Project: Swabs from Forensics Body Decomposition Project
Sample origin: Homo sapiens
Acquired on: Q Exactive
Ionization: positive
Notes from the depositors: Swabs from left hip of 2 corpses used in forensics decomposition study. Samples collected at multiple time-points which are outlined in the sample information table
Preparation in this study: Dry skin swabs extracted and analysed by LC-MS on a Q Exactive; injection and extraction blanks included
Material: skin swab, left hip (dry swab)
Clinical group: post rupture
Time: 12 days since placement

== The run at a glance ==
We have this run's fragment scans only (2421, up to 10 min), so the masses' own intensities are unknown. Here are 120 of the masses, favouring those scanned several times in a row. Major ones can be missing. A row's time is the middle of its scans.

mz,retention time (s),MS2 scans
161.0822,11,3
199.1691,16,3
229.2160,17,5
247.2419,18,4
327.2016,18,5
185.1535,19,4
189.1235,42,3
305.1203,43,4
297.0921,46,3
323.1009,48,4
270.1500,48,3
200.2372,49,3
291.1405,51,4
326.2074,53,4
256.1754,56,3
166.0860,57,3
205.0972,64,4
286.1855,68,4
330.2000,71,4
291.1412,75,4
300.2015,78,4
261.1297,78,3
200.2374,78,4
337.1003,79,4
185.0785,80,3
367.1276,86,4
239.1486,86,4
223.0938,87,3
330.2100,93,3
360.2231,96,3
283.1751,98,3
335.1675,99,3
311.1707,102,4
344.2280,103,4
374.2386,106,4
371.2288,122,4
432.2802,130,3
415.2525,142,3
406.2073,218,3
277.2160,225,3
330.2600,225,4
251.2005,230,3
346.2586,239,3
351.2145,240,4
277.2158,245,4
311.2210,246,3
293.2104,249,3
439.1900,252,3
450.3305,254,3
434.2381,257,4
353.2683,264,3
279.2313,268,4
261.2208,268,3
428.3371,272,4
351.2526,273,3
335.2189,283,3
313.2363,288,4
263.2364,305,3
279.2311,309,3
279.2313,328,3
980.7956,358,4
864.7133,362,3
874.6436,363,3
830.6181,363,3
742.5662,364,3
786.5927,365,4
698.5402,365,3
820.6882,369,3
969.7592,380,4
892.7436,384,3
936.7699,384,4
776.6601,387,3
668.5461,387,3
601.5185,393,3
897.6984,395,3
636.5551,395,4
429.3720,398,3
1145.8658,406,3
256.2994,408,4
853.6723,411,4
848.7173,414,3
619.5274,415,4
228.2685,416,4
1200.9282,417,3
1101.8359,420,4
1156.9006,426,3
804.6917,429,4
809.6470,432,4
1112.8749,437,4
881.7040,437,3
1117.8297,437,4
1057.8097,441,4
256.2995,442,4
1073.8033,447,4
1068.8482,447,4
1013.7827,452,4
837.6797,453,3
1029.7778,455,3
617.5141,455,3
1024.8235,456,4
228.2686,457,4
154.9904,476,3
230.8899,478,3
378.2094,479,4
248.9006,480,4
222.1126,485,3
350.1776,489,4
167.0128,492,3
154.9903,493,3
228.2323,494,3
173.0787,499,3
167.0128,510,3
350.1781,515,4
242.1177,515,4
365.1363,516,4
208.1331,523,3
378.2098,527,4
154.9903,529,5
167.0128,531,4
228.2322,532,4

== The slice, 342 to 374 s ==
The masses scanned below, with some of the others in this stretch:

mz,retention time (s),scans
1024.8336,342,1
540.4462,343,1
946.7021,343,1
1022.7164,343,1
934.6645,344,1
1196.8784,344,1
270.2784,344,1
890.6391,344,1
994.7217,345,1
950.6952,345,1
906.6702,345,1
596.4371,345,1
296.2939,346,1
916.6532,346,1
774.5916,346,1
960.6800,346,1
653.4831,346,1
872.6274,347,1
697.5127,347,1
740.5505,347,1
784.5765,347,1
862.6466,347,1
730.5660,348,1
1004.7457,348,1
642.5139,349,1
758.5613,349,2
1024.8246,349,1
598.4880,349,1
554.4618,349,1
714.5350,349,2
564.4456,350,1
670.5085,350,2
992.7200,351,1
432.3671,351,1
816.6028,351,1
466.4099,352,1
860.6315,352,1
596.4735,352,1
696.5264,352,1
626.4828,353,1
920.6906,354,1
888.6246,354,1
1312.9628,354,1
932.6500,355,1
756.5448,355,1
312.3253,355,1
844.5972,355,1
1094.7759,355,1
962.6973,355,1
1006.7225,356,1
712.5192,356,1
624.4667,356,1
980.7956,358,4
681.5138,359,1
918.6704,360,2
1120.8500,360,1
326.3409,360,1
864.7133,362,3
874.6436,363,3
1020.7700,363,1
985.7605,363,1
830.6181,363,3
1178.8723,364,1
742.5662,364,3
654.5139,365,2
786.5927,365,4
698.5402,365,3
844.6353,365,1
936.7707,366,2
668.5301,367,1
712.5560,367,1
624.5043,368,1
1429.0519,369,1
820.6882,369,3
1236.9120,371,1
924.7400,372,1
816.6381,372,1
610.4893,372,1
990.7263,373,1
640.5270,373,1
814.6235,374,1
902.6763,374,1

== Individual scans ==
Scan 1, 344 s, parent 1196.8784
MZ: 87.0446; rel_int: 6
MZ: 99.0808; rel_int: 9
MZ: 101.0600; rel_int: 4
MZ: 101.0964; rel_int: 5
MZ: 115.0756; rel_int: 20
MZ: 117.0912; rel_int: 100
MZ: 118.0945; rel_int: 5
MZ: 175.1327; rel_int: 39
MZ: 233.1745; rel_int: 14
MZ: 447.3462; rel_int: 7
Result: Tentatively CC(O)COC(C)COC(C)COC(C)COC(C)COC(C)COC(C)COC(C)COC(C)COC(C)COC(C)COC(C)COC(C)COC(C)COC(C)COC(C)COC(C)COC(C)COC(C)COC(C)CO (C60H122O21, [M+NH4]+).
Ranked candidates for C60H122O21 [M+NH4]+:
CC(O)COC(C)COC(C)COC(C)COC(C)COC(C)COC(C)COC(C)COC(C)COC(C)COC(C)COC(C)COC(C)COC(C)COC(C)COC(C)COC(C)COC(C)COC(C)COC(C)CO 65%
not listed 35%
Assigned peaks:
447.3462: C28H47O4+
233.1745: C12H25O4+
175.1327: C9H19O3+
117.0912: C6H13O2+
115.0756: C6H11O2+
101.0964: C6H13O+
101.0600: C5H9O2+
99.0808: C6H11O+
87.0446: C4H7O2+

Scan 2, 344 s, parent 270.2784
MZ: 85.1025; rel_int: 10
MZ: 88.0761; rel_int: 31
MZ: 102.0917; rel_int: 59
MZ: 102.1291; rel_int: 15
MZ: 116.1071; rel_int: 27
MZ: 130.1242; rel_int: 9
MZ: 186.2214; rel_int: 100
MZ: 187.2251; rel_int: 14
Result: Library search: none. Candidate ion formulas, none certain: C17H36NO+, score 0.85. The first would be C17H35NO as [M+H]+. Assuming C17H36NO+: assigned ions: 186.2214 C12H28N+, 116.1071 C6H14NO+, 102.0917 C5H12NO+, 88.0761 C4H10NO+.

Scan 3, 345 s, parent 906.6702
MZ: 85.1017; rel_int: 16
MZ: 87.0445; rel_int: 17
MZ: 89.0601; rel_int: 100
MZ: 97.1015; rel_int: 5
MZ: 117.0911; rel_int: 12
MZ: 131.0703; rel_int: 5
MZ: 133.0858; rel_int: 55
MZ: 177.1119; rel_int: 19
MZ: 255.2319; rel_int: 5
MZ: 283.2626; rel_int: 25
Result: Ion C45H96NO16+, likely [M+NH4]+ of C45H92O16; structure open.
Ranked candidates for C45H92O16 [M+NH4]+:
CCCCCCCCCCCCCCCOCCOCCOCCOCCOCCOCCOCCOCCOCCOCCOCCOCCOCCOCCOCCO 22%
not listed 78%
Assigned peaks:
283.2626: C18H35O2+
255.2319: C16H31O2+
177.1119: C8H17O4+
131.0703: C6H11O3+
117.0911: C6H13O2+
97.1015: C7H13+
89.0601: C4H9O2+
87.0445: C4H7O2+
85.1017: C6H13+

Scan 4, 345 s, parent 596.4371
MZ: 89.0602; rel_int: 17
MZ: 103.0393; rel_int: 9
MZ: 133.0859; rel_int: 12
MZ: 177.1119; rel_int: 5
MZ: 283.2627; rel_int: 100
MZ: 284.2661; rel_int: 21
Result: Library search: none. Candidate ion formulas, none certain: C30H62NO10+, score 0.36. By mass alone: 103.0393 C4H7O3+, 89.0602 C4H9O2+.

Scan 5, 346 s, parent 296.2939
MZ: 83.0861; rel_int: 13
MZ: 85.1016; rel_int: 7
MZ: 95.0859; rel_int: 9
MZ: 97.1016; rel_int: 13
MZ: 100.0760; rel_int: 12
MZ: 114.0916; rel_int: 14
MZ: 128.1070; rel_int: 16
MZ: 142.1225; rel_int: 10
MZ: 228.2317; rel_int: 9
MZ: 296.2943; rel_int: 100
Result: Ion C19H38NO+, likely [M+H]+ of C19H37NO; structure open.
Assigned peaks:
296.2943: C19H38NO+ precursor
228.2317: C14H30NO+ loss of C5H8
142.1225: C8H16NO+
128.1070: C7H14NO+
114.0916: C6H12NO+
100.0760: C5H10NO+
97.1016: C7H13+
95.0859: C7H11+
85.1016: C6H13+
83.0861: C6H11+

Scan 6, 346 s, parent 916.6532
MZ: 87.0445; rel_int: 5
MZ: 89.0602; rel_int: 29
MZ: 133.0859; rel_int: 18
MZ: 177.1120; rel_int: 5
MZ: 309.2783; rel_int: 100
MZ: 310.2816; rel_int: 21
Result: [M+NH4]+ of C46H90O16; probably CCCCCCCCC=CCCCCCCCC(=O)OCCOCCOCCOCCOCCOCCOCCOCCOCCOCCOCCOCCOCCOCCO or a near isomer.
Assigned peaks:
309.2783: C20H37O2+
177.1120: C8H17O4+
89.0602: C4H9O2+
87.0445: C4H7O2+

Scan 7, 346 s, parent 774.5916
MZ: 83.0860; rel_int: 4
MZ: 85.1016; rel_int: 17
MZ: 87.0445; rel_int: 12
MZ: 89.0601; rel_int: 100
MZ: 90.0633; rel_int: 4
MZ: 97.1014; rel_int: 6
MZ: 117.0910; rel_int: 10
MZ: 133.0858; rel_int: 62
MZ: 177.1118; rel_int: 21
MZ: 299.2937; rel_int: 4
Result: Ion C39H84NO13+, likely [M+NH4]+ of C39H80O13; structure open. Likely class: Organooxygen compounds.
Ranked candidates for C39H80O13 [M+NH4]+:
CCCCCCCCCCCCCCCOCCOCCOCCOCCOCCOCCOCCOCCOCCOCCOCCOCCO 49%
not listed 51%
Assigned peaks:
299.2937: C19H39O2+
177.1118: C8H17O4+
117.0910: C6H13O2+
97.1014: C7H13+
89.0601: C4H9O2+
87.0445: C4H7O2+
85.1016: C6H13+
83.0860: C6H11+

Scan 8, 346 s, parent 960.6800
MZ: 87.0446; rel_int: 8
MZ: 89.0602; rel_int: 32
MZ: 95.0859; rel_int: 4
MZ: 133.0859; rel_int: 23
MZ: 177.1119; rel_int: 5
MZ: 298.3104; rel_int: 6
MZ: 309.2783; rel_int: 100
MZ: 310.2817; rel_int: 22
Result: Tentative composition C48H98NO17+. Another ion of the same compound would help confirm this.
Assigned peaks:
309.2783: C20H37O2+
298.3104: C19H40NO+
177.1119: C8H17O4+
95.0859: C7H11+
89.0602: C4H9O2+
87.0446: C4H7O2+

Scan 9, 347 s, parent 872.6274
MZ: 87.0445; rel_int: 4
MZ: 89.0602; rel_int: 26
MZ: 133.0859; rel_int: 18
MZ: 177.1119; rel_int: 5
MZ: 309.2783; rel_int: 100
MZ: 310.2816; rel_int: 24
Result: Ion C44H90NO15+, likely [M+NH4]+ of C44H86O15; structure open.
Ranked candidates for C44H86O15 [M+NH4]+:
CCCCCCCCC=CCCCCCCCC(=O)OCCOCCOCCOCCOCCOCCOCCOCCOCCOCCOCCOCCOCCO (in silico) 20%
not listed 80%
Assigned peaks:
309.2783: C20H37O2+
177.1119: C8H17O4+
89.0602: C4H9O2+
87.0445: C4H7O2+

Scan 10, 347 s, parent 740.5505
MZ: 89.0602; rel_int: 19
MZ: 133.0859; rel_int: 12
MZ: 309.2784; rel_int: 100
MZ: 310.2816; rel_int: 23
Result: Ion C38H78NO12+, likely [M+NH4]+ of C38H74O12; structure open. Likely class: Fatty Acyls.
Ranked candidates for C38H74O12 [M+NH4]+:
CCCCCCCCC=CCCCCCCCC(=O)OCCOCCOCCOCCOCCOCCOCCOCCOCCOCCO (in silico) 22%
not listed 78%
Assigned peaks:
309.2784: C20H37O2+
89.0602: C4H9O2+

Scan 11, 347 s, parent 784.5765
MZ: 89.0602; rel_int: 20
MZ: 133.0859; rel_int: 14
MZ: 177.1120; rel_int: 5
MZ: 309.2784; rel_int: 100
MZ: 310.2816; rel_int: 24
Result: Ion C40H82NO13+, likely [M+NH4]+ of C40H78O13; structure open.
Ranked candidates for C40H78O13 [M+NH4]+:
CCCCCCCCC=CCCCCCCCC(=O)OCCOCCOCCOCCOCCOCCOCCOCCOCCOCCOCCO (in silico) 20%
not listed 80%
Assigned peaks:
309.2784: C20H37O2+
177.1120: C8H17O4+
89.0602: C4H9O2+

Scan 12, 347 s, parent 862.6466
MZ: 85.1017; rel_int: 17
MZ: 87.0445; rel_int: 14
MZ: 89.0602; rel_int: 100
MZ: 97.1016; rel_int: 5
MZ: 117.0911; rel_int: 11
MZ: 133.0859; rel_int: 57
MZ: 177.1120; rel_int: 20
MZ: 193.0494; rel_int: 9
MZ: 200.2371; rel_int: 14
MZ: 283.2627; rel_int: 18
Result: Ion C43H92NO15+, likely [M+NH4]+ of C43H88O15; structure open. Likely class: Organooxygen compounds.
Assigned peaks:
283.2627: C18H35O2+
200.2371: C13H30N+
193.0494: C10H9O4+
177.1120: C8H17O4+
117.0911: C6H13O2+
97.1016: C7H13+
89.0602: C4H9O2+
87.0445: C4H7O2+
85.1017: C6H13+

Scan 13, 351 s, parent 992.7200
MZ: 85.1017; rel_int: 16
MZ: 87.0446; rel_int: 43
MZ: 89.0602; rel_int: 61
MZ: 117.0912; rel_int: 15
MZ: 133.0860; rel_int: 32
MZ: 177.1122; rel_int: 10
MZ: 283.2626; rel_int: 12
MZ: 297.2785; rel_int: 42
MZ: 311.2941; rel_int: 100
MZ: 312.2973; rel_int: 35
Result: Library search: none. No confident formula. By mass alone: 117.0912 C6H13O2+, 89.0602 C4H9O2+, 87.0446 C4H7O2+, 85.1017 C6H13+.

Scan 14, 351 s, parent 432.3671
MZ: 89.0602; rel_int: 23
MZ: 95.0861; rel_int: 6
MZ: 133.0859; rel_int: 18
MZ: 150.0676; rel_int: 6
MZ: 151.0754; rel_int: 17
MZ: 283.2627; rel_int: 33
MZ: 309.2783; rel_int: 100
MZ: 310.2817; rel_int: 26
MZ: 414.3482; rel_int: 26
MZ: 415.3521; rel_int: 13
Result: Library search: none. Candidate ion formulas, none certain: C24H50NO5+, score 0.46. By mass alone: 95.0861 C7H11+, 89.0602 C4H9O2+.

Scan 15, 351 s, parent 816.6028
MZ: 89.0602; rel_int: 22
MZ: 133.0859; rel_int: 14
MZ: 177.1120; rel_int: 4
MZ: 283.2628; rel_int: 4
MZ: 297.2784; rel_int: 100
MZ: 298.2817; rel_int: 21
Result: Ion C41H86NO14+, likely [M+NH4]+ of C41H82O14; structure open.
Ranked candidates for C41H82O14 [M+NH4]+:
CCCCCCCCCCCCCCCCC(=O)OCCOCCOCCOCCOCCOCCOCCOCCOCCOCCOCCOCCO (in silico) 19%
not listed 81%
Assigned peaks:
297.2784: C19H37O2+
283.2628: C18H35O2+
177.1120: C8H17O4+
89.0602: C4H9O2+

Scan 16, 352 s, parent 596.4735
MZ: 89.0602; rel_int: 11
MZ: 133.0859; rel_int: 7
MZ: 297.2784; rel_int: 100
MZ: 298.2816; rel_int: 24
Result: Ion C31H66NO9+, likely [M+NH4]+ of C31H62O9; structure open. Likely class: Fatty Acyls.
Ranked candidates for C31H62O9 [M+NH4]+:
CCCCCCCCCCCCCCCCC(=O)OCCOCCOCCOCCOCCOCCOCCO (in silico) 20%
not listed 80%
Assigned peaks:
297.2784: C19H37O2+

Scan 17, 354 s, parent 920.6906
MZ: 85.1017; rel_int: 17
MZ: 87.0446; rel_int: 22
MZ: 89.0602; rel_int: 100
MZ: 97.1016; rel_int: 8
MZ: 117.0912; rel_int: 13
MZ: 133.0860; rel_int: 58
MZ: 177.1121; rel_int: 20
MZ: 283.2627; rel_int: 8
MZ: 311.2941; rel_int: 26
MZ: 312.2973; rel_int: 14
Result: Tentatively CCCCCCCCCCCCCCCCOCCOCCOCCOCCOCCOCCOCCOCCOCCOCCOCCOCCOCCOCCOCCO or a related isomer (C46H94O16, [M+NH4]+). Likely class: Organooxygen compounds.
Ranked candidates for C46H94O16 [M+NH4]+:
CCCCCCCCCCCCCCCCOCCOCCOCCOCCOCCOCCOCCOCCOCCOCCOCCOCCOCCOCCOCCO 37%
not listed 63%
Assigned peaks:
311.2941: C20H39O2+
283.2627: C18H35O2+
177.1121: C8H17O4+
117.0912: C6H13O2+
97.1016: C7H13+
89.0602: C4H9O2+
87.0446: C4H7O2+
85.1017: C6H13+

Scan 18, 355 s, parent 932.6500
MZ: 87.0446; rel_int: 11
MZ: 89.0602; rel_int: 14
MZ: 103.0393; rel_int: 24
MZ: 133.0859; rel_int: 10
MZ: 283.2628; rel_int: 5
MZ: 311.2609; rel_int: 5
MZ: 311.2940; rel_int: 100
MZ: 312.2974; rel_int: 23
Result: Ion C46H94NO17+, likely [M+NH4]+ of C46H90O17; structure open. Likely class: Carboxylic acids and derivatives.
Ranked candidates for C46H90O17 [M+NH4]+:
CCCCCCCCCCCCCCCCCC(=O)OCCOCCOCCOCCOCCOCCOCCOCCOCCOCCOCCOCCOCCOCC(=O)O (in silico) 19%
not listed 81%
Assigned peaks:
311.2940: C20H39O2+
283.2628: C18H35O2+
103.0393: C4H7O3+
89.0602: C4H9O2+
87.0446: C4H7O2+

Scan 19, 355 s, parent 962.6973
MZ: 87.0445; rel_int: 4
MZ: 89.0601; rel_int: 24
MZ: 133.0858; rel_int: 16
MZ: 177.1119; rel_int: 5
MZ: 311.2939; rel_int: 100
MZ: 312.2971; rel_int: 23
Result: Ion C48H100NO17+, likely [M+NH4]+ of C48H96O17; structure open.
Ranked candidates for C48H96O17 [M+NH4]+:
CCCCCCCCCCCCCCCCCC(=O)OCCOCCOCCOCCOCCOCCOCCOCCOCCOCCOCCOCCOCCOCCOCCO (in silico) 20%
not listed 80%
Assigned peaks:
311.2939: C20H39O2+
177.1119: C8H17O4+
89.0601: C4H9O2+
87.0445: C4H7O2+

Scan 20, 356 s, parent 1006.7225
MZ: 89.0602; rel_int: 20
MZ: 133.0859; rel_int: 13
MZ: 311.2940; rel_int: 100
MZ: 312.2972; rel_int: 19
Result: Ion C50H104NO18+, likely [M+NH4]+ of C50H100O18; structure open.
Ranked candidates for C50H100O18 [M+NH4]+:
CCCCCCCCCCCCCCCCCC(=O)OCCOCCOCCOCCOCCOCCOCCOCCOCCOCCOCCOCCOCCOCCOCCOCCO (in silico) 21%
not listed 79%
Assigned peaks:
311.2940: C20H39O2+
89.0602: C4H9O2+

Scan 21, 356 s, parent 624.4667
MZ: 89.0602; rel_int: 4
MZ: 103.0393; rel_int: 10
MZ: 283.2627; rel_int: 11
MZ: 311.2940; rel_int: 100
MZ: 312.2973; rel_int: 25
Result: Tentatively CCCCCCCCCCCCCCCCCC(=O)OCCOCCOCCOCCOCCOCCOCC(=O)O or a related isomer (C32H62O10, [M+NH4]+). Likely class: Carboxylic acids and derivatives.
Assigned peaks:
311.2940: C20H39O2+
283.2627: C18H35O2+
103.0393: C4H7O3+
89.0602: C4H9O2+

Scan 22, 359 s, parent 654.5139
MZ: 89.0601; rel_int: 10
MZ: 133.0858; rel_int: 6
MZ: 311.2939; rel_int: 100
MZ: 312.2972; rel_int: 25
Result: [M+NH4]+ of C34H68O10; probably CCCCCCCCCCCCCCCCCC(=O)OCCOCCOCCOCCOCCOCCOCCOCCO or a near isomer. Likely class: Fatty Acyls.
Assigned peaks:
311.2939: C20H39O2+

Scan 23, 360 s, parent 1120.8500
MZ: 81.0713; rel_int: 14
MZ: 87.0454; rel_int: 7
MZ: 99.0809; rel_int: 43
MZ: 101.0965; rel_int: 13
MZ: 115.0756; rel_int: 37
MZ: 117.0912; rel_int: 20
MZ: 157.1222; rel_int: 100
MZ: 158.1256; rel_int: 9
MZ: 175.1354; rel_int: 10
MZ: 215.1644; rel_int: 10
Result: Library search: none. No confident formula. By mass alone: 117.0912 C6H13O2+, 115.0756 C6H11O2+, 101.0965 C6H13O+, 99.0809 C6H11O+.

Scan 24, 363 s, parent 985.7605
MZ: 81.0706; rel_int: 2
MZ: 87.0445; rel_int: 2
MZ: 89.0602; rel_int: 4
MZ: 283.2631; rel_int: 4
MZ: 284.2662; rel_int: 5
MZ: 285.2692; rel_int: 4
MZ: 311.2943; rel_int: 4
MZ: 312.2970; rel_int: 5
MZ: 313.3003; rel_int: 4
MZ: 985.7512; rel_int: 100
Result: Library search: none. No confident formula. By mass alone: 89.0602 C4H9O2+, 87.0445 C4H7O2+, 81.0706 C6H9+.

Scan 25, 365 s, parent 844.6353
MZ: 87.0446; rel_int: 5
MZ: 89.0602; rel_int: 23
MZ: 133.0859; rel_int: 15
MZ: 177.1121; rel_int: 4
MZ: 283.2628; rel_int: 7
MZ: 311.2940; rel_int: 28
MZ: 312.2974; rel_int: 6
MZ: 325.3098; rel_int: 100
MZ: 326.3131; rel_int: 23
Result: Ion C43H90NO14+, likely [M+NH4]+ of C43H86O14; structure open.
Assigned peaks:
325.3098: C21H41O2+
311.2940: C20H39O2+
283.2628: C18H35O2+
177.1121: C8H17O4+
89.0602: C4H9O2+
87.0446: C4H7O2+

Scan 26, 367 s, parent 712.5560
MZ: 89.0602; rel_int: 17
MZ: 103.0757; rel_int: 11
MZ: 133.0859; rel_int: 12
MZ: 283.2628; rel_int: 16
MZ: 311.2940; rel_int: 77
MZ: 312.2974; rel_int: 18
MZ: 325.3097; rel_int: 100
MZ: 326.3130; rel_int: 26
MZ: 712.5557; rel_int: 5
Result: Ion C37H78NO11+, likely [M+NH4]+ of C37H74O11; structure open.
Ranked candidates for C37H74O11 [M+NH4]+:
CCCCCCCCCCCCCCCCCC(=O)OCCOCCOCCOCCOCCOCCOCCOCCOCCOC 24%
CCCCCCCCCCCCCCCCCCC(=O)OCCOCCOCCOCCOCCOCCOCCOCCOCCO 5%
not listed 71%
Assigned peaks:
712.5557: C37H78NO11+ precursor
325.3097: C21H41O2+
311.2940: C20H39O2+
283.2628: C18H35O2+
103.0757: C5H11O2+

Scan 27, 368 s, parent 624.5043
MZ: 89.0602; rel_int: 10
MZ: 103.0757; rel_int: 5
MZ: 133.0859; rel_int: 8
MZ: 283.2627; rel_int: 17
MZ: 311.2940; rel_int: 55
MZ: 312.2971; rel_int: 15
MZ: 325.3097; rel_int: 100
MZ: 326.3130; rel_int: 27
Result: Ion C33H70NO9+, likely [M+NH4]+ of C33H66O9; structure open.
Assigned peaks:
325.3097: C21H41O2+
311.2940: C20H39O2+
283.2627: C18H35O2+
103.0757: C5H11O2+

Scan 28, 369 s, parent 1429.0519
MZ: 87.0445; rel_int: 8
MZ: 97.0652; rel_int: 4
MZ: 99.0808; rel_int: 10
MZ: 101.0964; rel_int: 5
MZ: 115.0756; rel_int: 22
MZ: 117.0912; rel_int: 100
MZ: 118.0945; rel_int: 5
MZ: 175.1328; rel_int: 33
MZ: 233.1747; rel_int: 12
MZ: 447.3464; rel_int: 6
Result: Tentatively CC(O)COC(C)COC(C)COC(C)COC(C)COC(C)COC(C)COC(C)COC(C)COC(C)COC(C)COC(C)COC(C)COC(C)COC(C)COC(C)COC(C)COC(C)COC(C)COC(C)COC(C)COC(C)COC(C)COC(C)CO (C72H146O25, [M+NH4]+).
Ranked candidates for C72H146O25 [M+NH4]+:
CC(O)COC(C)COC(C)COC(C)COC(C)COC(C)COC(C)COC(C)COC(C)COC(C)COC(C)COC(C)COC(C)COC(C)COC(C)COC(C)COC(C)COC(C)COC(C)COC(C)COC(C)COC(C)COC(C)COC(C)CO 64%
not listed 36%
Assigned peaks:
447.3464: C28H47O4+
233.1747: C12H25O4+
175.1328: C9H19O3+
117.0912: C6H13O2+
115.0756: C6H11O2+
101.0964: C6H13O+
99.0808: C6H11O+
97.0652: C6H9O+
87.0445: C4H7O2+

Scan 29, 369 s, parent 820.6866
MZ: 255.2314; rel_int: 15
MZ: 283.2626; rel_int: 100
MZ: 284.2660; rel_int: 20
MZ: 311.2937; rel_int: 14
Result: Tentatively CCCCCCCCCCCCCCCC(=O)OCCOCCOCCOCCOCCOCCOCCOC(=O)CCCCCCCCCCCCCCC or a related isomer (C46H90O10, [M+NH4]+).
Assigned peaks:
311.2937: C20H39O2+
283.2626: C18H35O2+
255.2314: C16H31O2+

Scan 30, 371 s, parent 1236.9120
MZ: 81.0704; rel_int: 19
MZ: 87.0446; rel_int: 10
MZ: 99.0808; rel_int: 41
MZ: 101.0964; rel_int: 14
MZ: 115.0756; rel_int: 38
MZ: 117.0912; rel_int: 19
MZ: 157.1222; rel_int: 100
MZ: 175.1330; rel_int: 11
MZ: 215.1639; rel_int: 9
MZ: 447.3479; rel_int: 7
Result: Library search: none. No confident formula. By mass alone: 117.0912 C6H13O2+, 115.0756 C6H11O2+, 101.0964 C6H13O+, 99.0808 C6H11O+, 87.0446 C4H7O2+, 81.0704 C6H9+.

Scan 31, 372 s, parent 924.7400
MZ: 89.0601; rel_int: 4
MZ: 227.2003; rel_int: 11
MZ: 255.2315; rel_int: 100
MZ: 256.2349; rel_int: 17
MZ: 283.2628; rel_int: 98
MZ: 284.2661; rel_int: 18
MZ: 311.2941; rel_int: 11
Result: Tentative composition C50H102NO13+.
Ranked candidates for C50H98O13 [M+NH4]+:
CCCCCCCCCCCCCCCC(=O)OCCOCCOCCOCCOCCOCCOCCOCCOCCOCCOC(=O)CCCCCCCCCCCCC (in silico) 19%
not listed 81%
Assigned peaks:
311.2941: C20H39O2+
283.2628: C18H35O2+
255.2315: C16H31O2+
227.2003: C14H27O2+

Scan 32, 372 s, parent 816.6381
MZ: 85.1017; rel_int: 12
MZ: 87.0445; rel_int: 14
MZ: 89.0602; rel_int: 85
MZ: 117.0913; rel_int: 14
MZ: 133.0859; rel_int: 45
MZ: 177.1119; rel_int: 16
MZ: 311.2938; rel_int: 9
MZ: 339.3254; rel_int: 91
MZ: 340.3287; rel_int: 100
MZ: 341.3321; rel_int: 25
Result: Ion C42H90NO13+, likely [M+NH4]+ of C42H86O13; structure open.
Ranked candidates for C42H86O13 [M+NH4]+:
CCCCCCCCCCCCCCCCCCOCCOCCOCCOCCOCCOCCOCCOCCOCCOCCOCCOCCO 19%
not listed 81%
Assigned peaks:
339.3254: C22H43O2+
311.2938: C20H39O2+
177.1119: C8H17O4+
117.0913: C6H13O2+
89.0602: C4H9O2+
87.0445: C4H7O2+
85.1017: C6H13+

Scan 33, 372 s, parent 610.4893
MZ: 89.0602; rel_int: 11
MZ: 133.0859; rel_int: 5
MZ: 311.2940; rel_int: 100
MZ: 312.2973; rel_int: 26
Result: Tentatively CCCCCCCCCCCCCCCCCC(=O)OCCOCCOCCOCCOCCOCCOCCO or a related isomer (C32H64O9, [M+NH4]+). Likely class: Fatty Acyls.
Assigned peaks:
311.2940: C20H39O2+

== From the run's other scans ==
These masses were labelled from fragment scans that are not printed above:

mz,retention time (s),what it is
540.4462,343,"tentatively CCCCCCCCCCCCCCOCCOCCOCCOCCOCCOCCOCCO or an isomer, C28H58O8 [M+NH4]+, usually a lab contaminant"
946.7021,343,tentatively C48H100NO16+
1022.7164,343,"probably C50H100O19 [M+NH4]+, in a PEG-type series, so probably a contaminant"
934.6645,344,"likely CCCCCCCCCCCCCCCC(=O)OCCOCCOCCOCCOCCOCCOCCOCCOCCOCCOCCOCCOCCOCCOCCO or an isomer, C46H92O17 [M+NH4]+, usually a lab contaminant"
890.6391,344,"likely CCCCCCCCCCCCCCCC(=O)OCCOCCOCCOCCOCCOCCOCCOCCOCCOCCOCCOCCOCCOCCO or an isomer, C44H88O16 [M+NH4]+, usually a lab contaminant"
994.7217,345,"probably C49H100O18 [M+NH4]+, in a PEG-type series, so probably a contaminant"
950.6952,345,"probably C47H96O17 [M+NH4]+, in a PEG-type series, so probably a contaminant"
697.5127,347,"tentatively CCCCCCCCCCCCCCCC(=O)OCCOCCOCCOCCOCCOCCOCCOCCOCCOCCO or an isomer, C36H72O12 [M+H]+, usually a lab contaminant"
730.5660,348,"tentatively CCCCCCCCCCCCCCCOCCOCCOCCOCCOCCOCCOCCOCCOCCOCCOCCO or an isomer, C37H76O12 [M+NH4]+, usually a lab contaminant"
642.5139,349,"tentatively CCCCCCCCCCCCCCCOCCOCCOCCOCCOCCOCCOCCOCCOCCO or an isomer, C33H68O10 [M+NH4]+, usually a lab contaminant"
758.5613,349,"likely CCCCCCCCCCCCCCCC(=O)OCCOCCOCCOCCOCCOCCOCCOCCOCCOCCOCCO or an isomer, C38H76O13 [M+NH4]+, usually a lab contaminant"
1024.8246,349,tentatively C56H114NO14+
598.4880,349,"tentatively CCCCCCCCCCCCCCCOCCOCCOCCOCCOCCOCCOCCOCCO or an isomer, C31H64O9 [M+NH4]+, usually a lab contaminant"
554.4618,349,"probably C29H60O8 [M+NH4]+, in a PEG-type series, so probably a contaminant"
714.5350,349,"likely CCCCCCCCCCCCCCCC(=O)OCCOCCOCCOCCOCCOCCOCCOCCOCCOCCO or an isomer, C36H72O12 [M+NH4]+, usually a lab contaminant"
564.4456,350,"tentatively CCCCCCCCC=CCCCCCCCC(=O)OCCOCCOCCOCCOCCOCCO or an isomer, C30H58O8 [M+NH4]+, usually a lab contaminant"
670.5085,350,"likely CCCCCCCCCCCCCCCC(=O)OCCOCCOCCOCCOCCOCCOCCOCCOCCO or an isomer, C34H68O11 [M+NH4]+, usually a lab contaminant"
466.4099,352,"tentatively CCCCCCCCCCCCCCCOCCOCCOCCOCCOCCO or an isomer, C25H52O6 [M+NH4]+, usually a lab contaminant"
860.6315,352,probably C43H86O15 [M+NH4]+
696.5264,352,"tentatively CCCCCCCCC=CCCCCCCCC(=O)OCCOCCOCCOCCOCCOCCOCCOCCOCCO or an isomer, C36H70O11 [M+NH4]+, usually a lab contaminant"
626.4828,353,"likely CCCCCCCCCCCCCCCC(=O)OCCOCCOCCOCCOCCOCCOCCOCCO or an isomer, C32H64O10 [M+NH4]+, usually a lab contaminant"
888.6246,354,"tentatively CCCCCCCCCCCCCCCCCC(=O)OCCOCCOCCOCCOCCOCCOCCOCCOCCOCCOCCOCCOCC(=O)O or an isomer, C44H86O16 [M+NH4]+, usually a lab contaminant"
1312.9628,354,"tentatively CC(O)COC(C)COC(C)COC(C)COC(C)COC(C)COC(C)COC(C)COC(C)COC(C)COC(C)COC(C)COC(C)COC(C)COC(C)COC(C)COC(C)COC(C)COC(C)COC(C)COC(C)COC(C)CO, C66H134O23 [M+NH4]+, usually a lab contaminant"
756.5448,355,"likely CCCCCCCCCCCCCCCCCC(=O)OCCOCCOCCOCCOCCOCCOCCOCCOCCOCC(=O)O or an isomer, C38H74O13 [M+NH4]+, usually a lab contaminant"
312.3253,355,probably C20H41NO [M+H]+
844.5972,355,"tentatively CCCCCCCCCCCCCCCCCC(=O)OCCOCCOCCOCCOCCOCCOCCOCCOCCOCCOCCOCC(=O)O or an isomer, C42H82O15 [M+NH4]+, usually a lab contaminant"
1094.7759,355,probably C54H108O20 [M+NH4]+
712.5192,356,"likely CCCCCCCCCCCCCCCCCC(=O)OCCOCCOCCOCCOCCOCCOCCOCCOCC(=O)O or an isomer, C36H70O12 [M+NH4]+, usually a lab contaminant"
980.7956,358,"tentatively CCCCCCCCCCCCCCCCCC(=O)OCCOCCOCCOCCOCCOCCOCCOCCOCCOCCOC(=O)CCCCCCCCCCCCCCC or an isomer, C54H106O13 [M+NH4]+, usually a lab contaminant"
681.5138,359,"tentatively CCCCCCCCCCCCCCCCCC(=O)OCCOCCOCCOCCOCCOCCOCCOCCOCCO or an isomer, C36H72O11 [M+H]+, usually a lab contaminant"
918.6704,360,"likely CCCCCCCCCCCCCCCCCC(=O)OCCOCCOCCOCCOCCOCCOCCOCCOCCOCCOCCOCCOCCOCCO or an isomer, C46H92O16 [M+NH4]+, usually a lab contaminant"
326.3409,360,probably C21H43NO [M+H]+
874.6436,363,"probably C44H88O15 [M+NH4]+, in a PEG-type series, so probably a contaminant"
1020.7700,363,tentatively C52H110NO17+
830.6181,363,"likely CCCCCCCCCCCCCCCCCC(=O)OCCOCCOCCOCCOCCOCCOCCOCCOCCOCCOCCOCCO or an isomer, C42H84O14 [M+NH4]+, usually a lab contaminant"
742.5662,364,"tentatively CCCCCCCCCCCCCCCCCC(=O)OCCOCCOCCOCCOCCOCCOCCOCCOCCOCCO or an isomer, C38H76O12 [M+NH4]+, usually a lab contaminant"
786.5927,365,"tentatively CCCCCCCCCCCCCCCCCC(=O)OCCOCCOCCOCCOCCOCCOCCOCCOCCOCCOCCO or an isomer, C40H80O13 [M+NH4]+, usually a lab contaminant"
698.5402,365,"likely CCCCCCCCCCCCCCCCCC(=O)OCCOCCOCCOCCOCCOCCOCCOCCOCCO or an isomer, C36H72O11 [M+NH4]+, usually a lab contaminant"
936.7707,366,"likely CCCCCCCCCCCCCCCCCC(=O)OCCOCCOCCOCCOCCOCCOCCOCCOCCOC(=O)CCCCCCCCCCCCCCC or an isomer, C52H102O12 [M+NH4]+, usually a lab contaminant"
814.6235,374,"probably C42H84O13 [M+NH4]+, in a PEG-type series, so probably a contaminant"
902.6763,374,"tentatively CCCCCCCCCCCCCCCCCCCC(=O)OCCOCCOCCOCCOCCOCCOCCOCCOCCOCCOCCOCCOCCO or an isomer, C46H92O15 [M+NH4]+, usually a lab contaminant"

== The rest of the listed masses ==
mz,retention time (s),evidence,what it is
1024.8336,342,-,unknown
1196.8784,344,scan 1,"tentatively CC(O)COC(C)COC(C)COC(C)COC(C)COC(C)COC(C)COC(C)COC(C)COC(C)COC(C)COC(C)COC(C)COC(C)COC(C)COC(C)COC(C)COC(C)COC(C)COC(C)CO, C60H122O21 [M+NH4]+, usually a lab contaminant"
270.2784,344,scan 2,unknown
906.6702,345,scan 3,"probably C45H92O16 [M+NH4]+, in a PEG-type series, so probably a contaminant"
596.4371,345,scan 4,unknown
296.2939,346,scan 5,probably C19H37NO [M+H]+
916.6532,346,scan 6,"likely CCCCCCCCC=CCCCCCCCC(=O)OCCOCCOCCOCCOCCOCCOCCOCCOCCOCCOCCOCCOCCOCCO or an isomer, C46H90O16 [M+NH4]+, usually a lab contaminant"
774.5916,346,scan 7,"probably C39H80O13 [M+NH4]+, in a PEG-type series, so probably a contaminant"
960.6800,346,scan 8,tentatively C48H98NO17+
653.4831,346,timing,"probably [M+H]+ of the molecule that gives 670.5085 (C34H68O11), usually a lab contaminant"
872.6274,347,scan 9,probably C44H86O15 [M+NH4]+
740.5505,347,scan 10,probably C38H74O12 [M+NH4]+
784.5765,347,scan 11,probably C40H78O13 [M+NH4]+
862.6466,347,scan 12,"probably C43H88O15 [M+NH4]+, in a PEG-type series, so probably a contaminant"
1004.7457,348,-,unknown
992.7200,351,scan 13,unknown
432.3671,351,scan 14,unknown
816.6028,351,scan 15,probably C41H82O14 [M+NH4]+
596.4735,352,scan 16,probably C31H62O9 [M+NH4]+
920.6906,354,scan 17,"tentatively CCCCCCCCCCCCCCCCOCCOCCOCCOCCOCCOCCOCCOCCOCCOCCOCCOCCOCCOCCOCCO or an isomer, C46H94O16 [M+NH4]+, usually a lab contaminant"
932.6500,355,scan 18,"probably C46H90O17 [M+NH4]+, in a PEG-type series, so probably a contaminant"
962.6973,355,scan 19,"probably C48H96O17 [M+NH4]+, in a PEG-type series, so probably a contaminant"
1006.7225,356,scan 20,"probably C50H100O18 [M+NH4]+, in a PEG-type series, so probably a contaminant"
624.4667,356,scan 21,"tentatively CCCCCCCCCCCCCCCCCC(=O)OCCOCCOCCOCCOCCOCCOCC(=O)O or an isomer, C32H62O10 [M+NH4]+, usually a lab contaminant"
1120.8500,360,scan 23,unknown
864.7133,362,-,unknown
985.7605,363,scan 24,unknown
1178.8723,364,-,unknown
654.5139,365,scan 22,"likely CCCCCCCCCCCCCCCCCC(=O)OCCOCCOCCOCCOCCOCCOCCOCCO or an isomer, C34H68O10 [M+NH4]+, usually a lab contaminant"
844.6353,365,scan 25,probably C43H86O14 [M+NH4]+
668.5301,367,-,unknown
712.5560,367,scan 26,probably C37H74O11 [M+NH4]+
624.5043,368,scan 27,probably C33H66O9 [M+NH4]+
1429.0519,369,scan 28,"tentatively CC(O)COC(C)COC(C)COC(C)COC(C)COC(C)COC(C)COC(C)COC(C)COC(C)COC(C)COC(C)COC(C)COC(C)COC(C)COC(C)COC(C)COC(C)COC(C)COC(C)COC(C)COC(C)COC(C)COC(C)CO, C72H146O25 [M+NH4]+, usually a lab contaminant"
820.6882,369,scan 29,"tentatively CCCCCCCCCCCCCCCC(=O)OCCOCCOCCOCCOCCOCCOCCOC(=O)CCCCCCCCCCCCCCC or an isomer, C46H90O10 [M+NH4]+, usually a lab contaminant"
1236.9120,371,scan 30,unknown
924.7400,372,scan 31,tentatively C50H102NO13+
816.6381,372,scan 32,probably C42H86O13 [M+NH4]+
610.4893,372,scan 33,"tentatively CCCCCCCCCCCCCCCCCC(=O)OCCOCCOCCOCCOCCOCCOCCO or an isomer, C32H64O9 [M+NH4]+, usually a lab contaminant"
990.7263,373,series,"probably a PEG-type polymer or detergent, in a series 44.026 Da apart in neutral mass"
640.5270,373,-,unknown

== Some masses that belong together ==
- At 350 s, 2 masses probably come from one molecule, likely CCCCCCCCCCCCCCCC(=O)OCCOCCOCCOCCOCCOCCOCCOCCOCCO or an isomer (C34H68O11), usually a lab contaminant: 670.5085 [M+NH4]+ and 653.4831 [M+H]+.